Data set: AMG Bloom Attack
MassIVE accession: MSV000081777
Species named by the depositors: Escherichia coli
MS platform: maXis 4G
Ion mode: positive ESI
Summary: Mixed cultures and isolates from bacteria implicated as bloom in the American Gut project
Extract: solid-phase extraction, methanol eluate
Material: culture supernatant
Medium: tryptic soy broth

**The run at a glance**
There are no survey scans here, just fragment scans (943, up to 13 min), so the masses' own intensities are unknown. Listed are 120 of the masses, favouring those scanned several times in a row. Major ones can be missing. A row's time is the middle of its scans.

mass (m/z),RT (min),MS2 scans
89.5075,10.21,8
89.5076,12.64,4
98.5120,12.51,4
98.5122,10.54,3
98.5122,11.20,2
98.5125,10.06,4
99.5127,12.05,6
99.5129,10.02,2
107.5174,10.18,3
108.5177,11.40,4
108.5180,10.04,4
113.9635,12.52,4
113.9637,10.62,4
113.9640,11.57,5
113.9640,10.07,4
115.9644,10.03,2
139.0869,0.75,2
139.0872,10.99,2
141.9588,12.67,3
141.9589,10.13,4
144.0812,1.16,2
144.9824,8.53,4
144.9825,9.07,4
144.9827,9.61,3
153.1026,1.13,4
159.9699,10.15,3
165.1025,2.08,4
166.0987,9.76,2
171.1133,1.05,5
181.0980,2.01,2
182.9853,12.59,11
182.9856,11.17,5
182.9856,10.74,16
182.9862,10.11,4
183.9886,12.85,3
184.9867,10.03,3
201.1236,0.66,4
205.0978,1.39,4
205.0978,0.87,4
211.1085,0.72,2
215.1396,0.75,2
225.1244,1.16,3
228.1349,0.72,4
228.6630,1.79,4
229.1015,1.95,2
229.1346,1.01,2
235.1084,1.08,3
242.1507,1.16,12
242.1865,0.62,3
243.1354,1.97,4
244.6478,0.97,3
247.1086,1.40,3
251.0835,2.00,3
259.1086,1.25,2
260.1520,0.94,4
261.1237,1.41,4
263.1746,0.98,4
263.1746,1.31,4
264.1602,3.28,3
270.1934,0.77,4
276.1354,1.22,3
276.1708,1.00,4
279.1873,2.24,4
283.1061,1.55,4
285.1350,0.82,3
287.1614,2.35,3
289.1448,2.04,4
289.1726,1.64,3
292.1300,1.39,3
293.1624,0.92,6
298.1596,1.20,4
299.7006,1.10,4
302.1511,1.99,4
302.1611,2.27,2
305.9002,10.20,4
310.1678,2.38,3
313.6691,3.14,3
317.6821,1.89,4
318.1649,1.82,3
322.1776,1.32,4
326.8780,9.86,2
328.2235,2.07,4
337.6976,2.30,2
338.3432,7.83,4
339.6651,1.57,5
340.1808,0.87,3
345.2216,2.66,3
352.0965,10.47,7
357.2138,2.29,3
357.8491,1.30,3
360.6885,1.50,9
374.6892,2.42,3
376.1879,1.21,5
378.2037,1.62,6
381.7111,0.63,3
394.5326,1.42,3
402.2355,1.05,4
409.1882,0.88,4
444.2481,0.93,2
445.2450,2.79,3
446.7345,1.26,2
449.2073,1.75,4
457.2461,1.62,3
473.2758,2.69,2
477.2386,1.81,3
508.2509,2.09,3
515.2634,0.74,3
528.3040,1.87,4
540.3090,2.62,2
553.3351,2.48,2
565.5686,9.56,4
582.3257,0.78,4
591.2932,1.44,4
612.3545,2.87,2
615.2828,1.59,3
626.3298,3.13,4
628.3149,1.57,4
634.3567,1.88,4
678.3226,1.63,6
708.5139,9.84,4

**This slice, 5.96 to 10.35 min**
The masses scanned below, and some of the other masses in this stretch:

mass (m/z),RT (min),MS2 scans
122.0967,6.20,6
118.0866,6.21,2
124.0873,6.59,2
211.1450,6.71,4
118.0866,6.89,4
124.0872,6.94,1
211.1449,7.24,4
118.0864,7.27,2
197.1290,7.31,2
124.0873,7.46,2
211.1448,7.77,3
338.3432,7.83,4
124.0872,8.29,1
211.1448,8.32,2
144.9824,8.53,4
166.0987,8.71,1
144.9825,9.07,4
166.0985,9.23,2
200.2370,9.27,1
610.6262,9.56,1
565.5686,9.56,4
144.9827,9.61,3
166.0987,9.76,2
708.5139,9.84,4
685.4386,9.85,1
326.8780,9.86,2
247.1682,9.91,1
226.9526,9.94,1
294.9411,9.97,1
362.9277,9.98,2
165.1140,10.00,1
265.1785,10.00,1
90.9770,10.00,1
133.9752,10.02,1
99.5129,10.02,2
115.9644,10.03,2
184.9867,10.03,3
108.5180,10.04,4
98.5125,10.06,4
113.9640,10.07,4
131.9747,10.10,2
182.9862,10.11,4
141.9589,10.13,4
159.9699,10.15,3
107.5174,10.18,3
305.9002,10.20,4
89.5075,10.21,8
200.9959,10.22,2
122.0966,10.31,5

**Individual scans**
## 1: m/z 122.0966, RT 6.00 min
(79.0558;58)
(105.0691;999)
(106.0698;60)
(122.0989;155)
Ion formula C8H12N+; adduct and structure open. Likely class: Benzene and substituted derivatives.
Assigned peaks: 105.0691 C8H9+ loss of NH3

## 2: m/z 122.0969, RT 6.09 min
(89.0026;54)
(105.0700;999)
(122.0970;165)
Ion formula C8H12N+; adduct and structure open.
Assigned peaks: 122.0970 precursor; 105.0700 C8H9+ loss of NH3

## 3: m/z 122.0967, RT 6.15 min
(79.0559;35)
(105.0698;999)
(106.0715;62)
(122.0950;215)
Ion formula C8H12N+; adduct and structure open. Likely class: Benzene and substituted derivatives.
Assigned peaks: 122.0950 precursor; 105.0698 C8H9+ loss of NH3

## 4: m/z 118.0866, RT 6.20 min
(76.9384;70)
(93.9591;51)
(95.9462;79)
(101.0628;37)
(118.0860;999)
Best ion formula, uncertain: C5H12NO2+.

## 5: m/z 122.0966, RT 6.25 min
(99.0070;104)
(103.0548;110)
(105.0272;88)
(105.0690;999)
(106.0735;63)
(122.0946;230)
Best ion formula, uncertain: C8H12N+.
Assigned peaks: 122.0946 precursor; 105.0690 C8H9+ loss of NH3

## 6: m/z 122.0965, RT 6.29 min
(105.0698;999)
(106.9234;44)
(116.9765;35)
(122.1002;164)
Ion formula C8H12N+; adduct and structure open.
Assigned peaks: 105.0698 C8H9+ loss of NH3

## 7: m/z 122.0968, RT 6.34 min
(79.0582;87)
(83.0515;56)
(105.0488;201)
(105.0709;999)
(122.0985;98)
Ion formula C8H12N+; adduct and structure open. Likely class: Benzene and substituted derivatives.
Assigned peaks: 105.0709 C8H9+ loss of NH3

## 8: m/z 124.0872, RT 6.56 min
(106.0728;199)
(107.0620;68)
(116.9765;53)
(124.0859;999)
Ion formula C6H10N3+; adduct and structure open. A better scan would help confirm this.

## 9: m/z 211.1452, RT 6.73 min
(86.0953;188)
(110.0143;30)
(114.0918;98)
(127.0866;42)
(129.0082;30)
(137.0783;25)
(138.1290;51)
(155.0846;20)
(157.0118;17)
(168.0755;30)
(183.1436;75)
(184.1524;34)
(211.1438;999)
[M+H]+ of C11H18N2O2; a weak lead is Cyclo(proline-leucine), CC(C)CC1NC(=O)C2CCCN2C1=O or something close to it. Likely class: Carboxylic acids and derivatives.
Assigned peaks: 211.1438 precursor; 138.1290 C9H16N+ loss of C2H3NO2; 127.0866 C6H11N2O+ loss of C5H8O; 114.0918 C6H12NO+ loss of C5H7NO; 86.0953 C5H12N+
Ranked candidates for C11H18N2O2 [M+H]+: Cyclo(proline-leucine), CC(C)CC1NC(=O)C2CCCN2C1=O, p=0.43; CCCCC1NC(=O)C2CCCN2C1=O, p=0.10; other, p=0.47

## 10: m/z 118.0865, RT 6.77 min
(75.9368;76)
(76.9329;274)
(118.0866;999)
Best ion formula, uncertain: C5H12NO2+.

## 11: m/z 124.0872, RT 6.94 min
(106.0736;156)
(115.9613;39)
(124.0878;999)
Ion formula C6H10N3+; adduct and structure open. A better scan would help confirm this.

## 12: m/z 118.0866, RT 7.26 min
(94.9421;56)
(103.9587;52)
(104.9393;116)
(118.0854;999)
Best ion formula, uncertain: C5H12NO2+.

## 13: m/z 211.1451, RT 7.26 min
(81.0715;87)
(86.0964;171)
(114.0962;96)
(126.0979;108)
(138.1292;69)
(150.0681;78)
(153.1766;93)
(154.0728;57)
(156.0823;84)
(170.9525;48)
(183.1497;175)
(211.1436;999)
[M+H]+ of C11H18N2O2; a weak lead is Cyclo(proline-leucine), CC(C)CC1NC(=O)C2CCCN2C1=O or something close to it.

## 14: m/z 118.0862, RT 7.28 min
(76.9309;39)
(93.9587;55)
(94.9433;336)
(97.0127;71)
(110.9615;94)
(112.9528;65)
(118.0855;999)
Best ion formula, uncertain: C5H12NO2+.

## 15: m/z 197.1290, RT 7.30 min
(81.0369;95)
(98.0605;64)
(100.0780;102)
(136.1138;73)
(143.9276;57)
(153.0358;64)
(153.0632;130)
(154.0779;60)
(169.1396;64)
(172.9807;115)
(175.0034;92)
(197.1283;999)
Best ion formula, uncertain: C10H17N2O2+. A better scan would help confirm this.

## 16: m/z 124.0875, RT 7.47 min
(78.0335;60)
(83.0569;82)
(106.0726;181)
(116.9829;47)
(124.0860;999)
Ion formula C6H10N3+; adduct and structure open. A better scan would help confirm this.

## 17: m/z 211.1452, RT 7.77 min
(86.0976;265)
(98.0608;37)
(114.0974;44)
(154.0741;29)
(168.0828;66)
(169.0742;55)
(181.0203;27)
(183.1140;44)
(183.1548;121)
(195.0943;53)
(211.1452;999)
Best ion formula, uncertain: C11H19N2O2+.
Assigned peaks: 211.1452 precursor; 183.1140 C9H15N2O2+ loss of C2H4; 98.0608 C5H8NO+; 86.0976 C5H12N+

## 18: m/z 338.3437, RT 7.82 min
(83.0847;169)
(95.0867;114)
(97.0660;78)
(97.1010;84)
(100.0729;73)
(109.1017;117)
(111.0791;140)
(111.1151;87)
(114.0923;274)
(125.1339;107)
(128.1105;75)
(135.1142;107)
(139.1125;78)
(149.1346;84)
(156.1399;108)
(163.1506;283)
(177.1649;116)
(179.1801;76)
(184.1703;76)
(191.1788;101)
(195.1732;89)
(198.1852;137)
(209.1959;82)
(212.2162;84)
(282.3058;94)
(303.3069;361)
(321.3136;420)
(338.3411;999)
Probably FA 22:1 amide, C22H43NO, as [M+H]+.
Assigned peaks: 338.3411 precursor; 321.3136 C22H41O+ loss of NH3; 303.3069 C22H39+ loss of H2O + NH3; 198.1852 C12H24NO+; 195.1732 C13H23O+; 184.1703 C11H22NO+; 179.1801 C13H23+; 177.1649 C13H21+; 139.1125 C9H15O+; 114.0923 C6H12NO+; 111.1151 C8H15+; 111.0791 C7H11O+; 109.1017 C8H13+; 97.1010 C7H13+; 97.0660 C6H9O+; 95.0867 C7H11+; 83.0847 C6H11+

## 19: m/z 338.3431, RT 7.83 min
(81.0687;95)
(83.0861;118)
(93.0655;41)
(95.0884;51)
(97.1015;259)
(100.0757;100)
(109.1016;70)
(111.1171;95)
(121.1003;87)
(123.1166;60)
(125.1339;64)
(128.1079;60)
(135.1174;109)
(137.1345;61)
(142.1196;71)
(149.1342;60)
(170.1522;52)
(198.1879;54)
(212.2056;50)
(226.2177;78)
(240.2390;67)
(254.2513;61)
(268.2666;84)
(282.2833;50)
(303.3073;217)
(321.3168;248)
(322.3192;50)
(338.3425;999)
Likely formula C22H43NO ([M+H]+, ion C22H44NO+). Likely class: Fatty Acyls.
Assigned peaks: 338.3425 precursor; 321.3168 C22H41O+ loss of NH3; 226.2177 C14H28NO+; 170.1522 C10H20NO+; 135.1174 C10H15+; 128.1079 C7H14NO+; 123.1166 C9H15+; 121.1003 C9H13+; 111.1171 C8H15+; 109.1016 C8H13+; 100.0757 C5H10NO+; 97.1015 C7H13+; 83.0861 C6H11+; 81.0687 C6H9+

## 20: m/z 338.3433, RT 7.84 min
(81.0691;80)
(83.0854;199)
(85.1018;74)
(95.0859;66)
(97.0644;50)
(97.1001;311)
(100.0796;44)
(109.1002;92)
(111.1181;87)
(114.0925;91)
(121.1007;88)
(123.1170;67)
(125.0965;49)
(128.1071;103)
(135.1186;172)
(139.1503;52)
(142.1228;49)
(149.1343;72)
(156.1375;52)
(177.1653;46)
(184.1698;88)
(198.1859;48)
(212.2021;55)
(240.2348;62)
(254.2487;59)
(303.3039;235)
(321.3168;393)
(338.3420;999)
Likely formula C22H43NO ([M+H]+, ion C22H44NO+). Likely class: Fatty Acyls.
Assigned peaks: 338.3420 precursor; 321.3168 C22H41O+ loss of NH3; 303.3039 C22H39+ loss of H2O + NH3; 254.2487 C16H32NO+ loss of C6H12; 212.2021 C13H26NO+; 198.1859 C12H24NO+; 184.1698 C11H22NO+; 156.1375 C9H18NO+; 142.1228 C8H16NO+; 128.1071 C7H14NO+; 125.0965 C8H13O+; 123.1170 C9H15+; 121.1007 C9H13+; 114.0925 C6H12NO+; 111.1181 C8H15+; 109.1002 C8H13+; 97.1001 C7H13+; 97.0644 C6H9O+; 95.0859 C7H11+; 85.1018 C6H13+; 83.0854 C6H11+; 81.0691 C6H9+

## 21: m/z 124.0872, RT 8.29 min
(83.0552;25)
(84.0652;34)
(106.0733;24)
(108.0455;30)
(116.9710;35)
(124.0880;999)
Best ion formula, uncertain: C6H10N3+.

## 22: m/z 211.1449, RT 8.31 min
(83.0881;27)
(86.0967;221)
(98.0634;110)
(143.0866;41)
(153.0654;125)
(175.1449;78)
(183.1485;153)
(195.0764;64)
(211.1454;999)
Likely formula C11H18N2O2 ([M+H]+, ion C11H19N2O2+). Likely class: Carboxylic acids and derivatives.
Assigned peaks: 211.1454 precursor; 183.1485 C10H19N2O+ loss of CO; 153.0654 C7H9N2O2+ loss of C4H10; 86.0967 C5H12N+
Ranked candidates for C11H18N2O2 [M+H]+: Cyclo(proline-leucine), CC(C)CC1NC(=O)C2CCCN2C1=O, p=0.34; CCCCC1NC(=O)C2CCCN2C1=O, p=0.05; other, p=0.61

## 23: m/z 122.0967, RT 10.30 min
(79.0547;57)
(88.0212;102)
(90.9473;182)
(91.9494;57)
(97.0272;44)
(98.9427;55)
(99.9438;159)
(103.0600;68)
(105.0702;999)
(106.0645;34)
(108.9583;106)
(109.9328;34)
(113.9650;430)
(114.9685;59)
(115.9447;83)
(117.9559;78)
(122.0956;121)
Ion formula C8H12N+; adduct and structure open. Likely class: Benzene and substituted derivatives.
Assigned peaks: 122.0956 precursor; 105.0702 C8H9+ loss of NH3; 79.0547 C6H7+ loss of C2H5N

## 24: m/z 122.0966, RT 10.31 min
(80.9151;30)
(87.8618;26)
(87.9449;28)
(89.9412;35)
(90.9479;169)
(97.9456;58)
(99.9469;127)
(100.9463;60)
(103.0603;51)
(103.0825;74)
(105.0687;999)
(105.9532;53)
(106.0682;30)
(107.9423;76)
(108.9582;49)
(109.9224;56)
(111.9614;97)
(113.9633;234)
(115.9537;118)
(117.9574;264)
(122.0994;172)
Ion formula C8H12N+; adduct and structure open. Likely class: Benzene and substituted derivatives.
Assigned peaks: 105.0687 C8H9+ loss of NH3

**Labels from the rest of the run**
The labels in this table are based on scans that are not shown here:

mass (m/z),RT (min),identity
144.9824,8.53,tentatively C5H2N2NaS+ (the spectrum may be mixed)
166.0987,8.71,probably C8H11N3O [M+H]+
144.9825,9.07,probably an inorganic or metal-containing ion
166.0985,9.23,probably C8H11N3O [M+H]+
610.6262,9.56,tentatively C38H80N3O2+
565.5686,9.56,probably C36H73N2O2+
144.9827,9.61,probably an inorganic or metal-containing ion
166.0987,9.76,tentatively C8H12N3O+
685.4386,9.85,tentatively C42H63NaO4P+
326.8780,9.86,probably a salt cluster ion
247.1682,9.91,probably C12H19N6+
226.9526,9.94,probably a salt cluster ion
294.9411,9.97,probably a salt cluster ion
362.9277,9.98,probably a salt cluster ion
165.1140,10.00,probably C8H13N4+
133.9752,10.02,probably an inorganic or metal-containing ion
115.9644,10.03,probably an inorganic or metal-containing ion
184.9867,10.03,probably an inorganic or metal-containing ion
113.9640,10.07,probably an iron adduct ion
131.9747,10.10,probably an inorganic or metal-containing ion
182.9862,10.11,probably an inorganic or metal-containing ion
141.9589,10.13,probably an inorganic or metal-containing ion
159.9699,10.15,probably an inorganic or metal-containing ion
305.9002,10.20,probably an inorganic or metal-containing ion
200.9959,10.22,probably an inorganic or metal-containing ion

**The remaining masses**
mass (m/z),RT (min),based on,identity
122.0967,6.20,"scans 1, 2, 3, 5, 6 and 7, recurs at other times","C8H12N+ (perhaps background, or a peak's tail)"
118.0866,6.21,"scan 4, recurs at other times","tentatively C5H12NO2+ (perhaps background, or a peak's tail)"
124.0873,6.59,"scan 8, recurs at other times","probably C6H10N3+ (perhaps background, or a peak's tail)"
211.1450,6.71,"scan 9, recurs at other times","tentatively Cyclo(proline-leucine) or an isomer, C11H18N2O2 [M+H]+ (perhaps background, or a peak's tail)"
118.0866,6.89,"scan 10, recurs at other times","tentatively C5H12NO2+ (perhaps background, or a peak's tail)"
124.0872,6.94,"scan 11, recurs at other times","probably C6H10N3+ (perhaps background, or a peak's tail)"
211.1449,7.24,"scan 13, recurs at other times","tentatively Cyclo(proline-leucine) or an isomer, C11H18N2O2 [M+H]+ (perhaps background, or a peak's tail)"
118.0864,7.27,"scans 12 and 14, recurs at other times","tentatively C5H12NO2+ (perhaps background, or a peak's tail)"
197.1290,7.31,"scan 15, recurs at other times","tentatively C10H17N2O2+ (perhaps background, or a peak's tail)"
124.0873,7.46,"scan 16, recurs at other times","probably C6H10N3+ (perhaps background, or a peak's tail)"
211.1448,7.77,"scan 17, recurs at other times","tentatively C11H19N2O2+ (perhaps background, or a peak's tail)"
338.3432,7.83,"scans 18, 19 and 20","likely FA 22:1 amide, C22H43NO [M+H]+, usually a lab contaminant"
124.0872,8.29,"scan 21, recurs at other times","tentatively C6H10N3+ (perhaps background, or a peak's tail)"
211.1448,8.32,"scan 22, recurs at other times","probably C11H18N2O2 [M+H]+ (perhaps background, or a peak's tail)"
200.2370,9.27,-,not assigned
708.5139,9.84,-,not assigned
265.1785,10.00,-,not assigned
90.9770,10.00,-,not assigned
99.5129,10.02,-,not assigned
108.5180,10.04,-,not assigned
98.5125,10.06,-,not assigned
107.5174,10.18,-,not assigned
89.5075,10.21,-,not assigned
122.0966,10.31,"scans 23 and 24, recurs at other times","C8H12N+ (perhaps background, or a peak's tail)"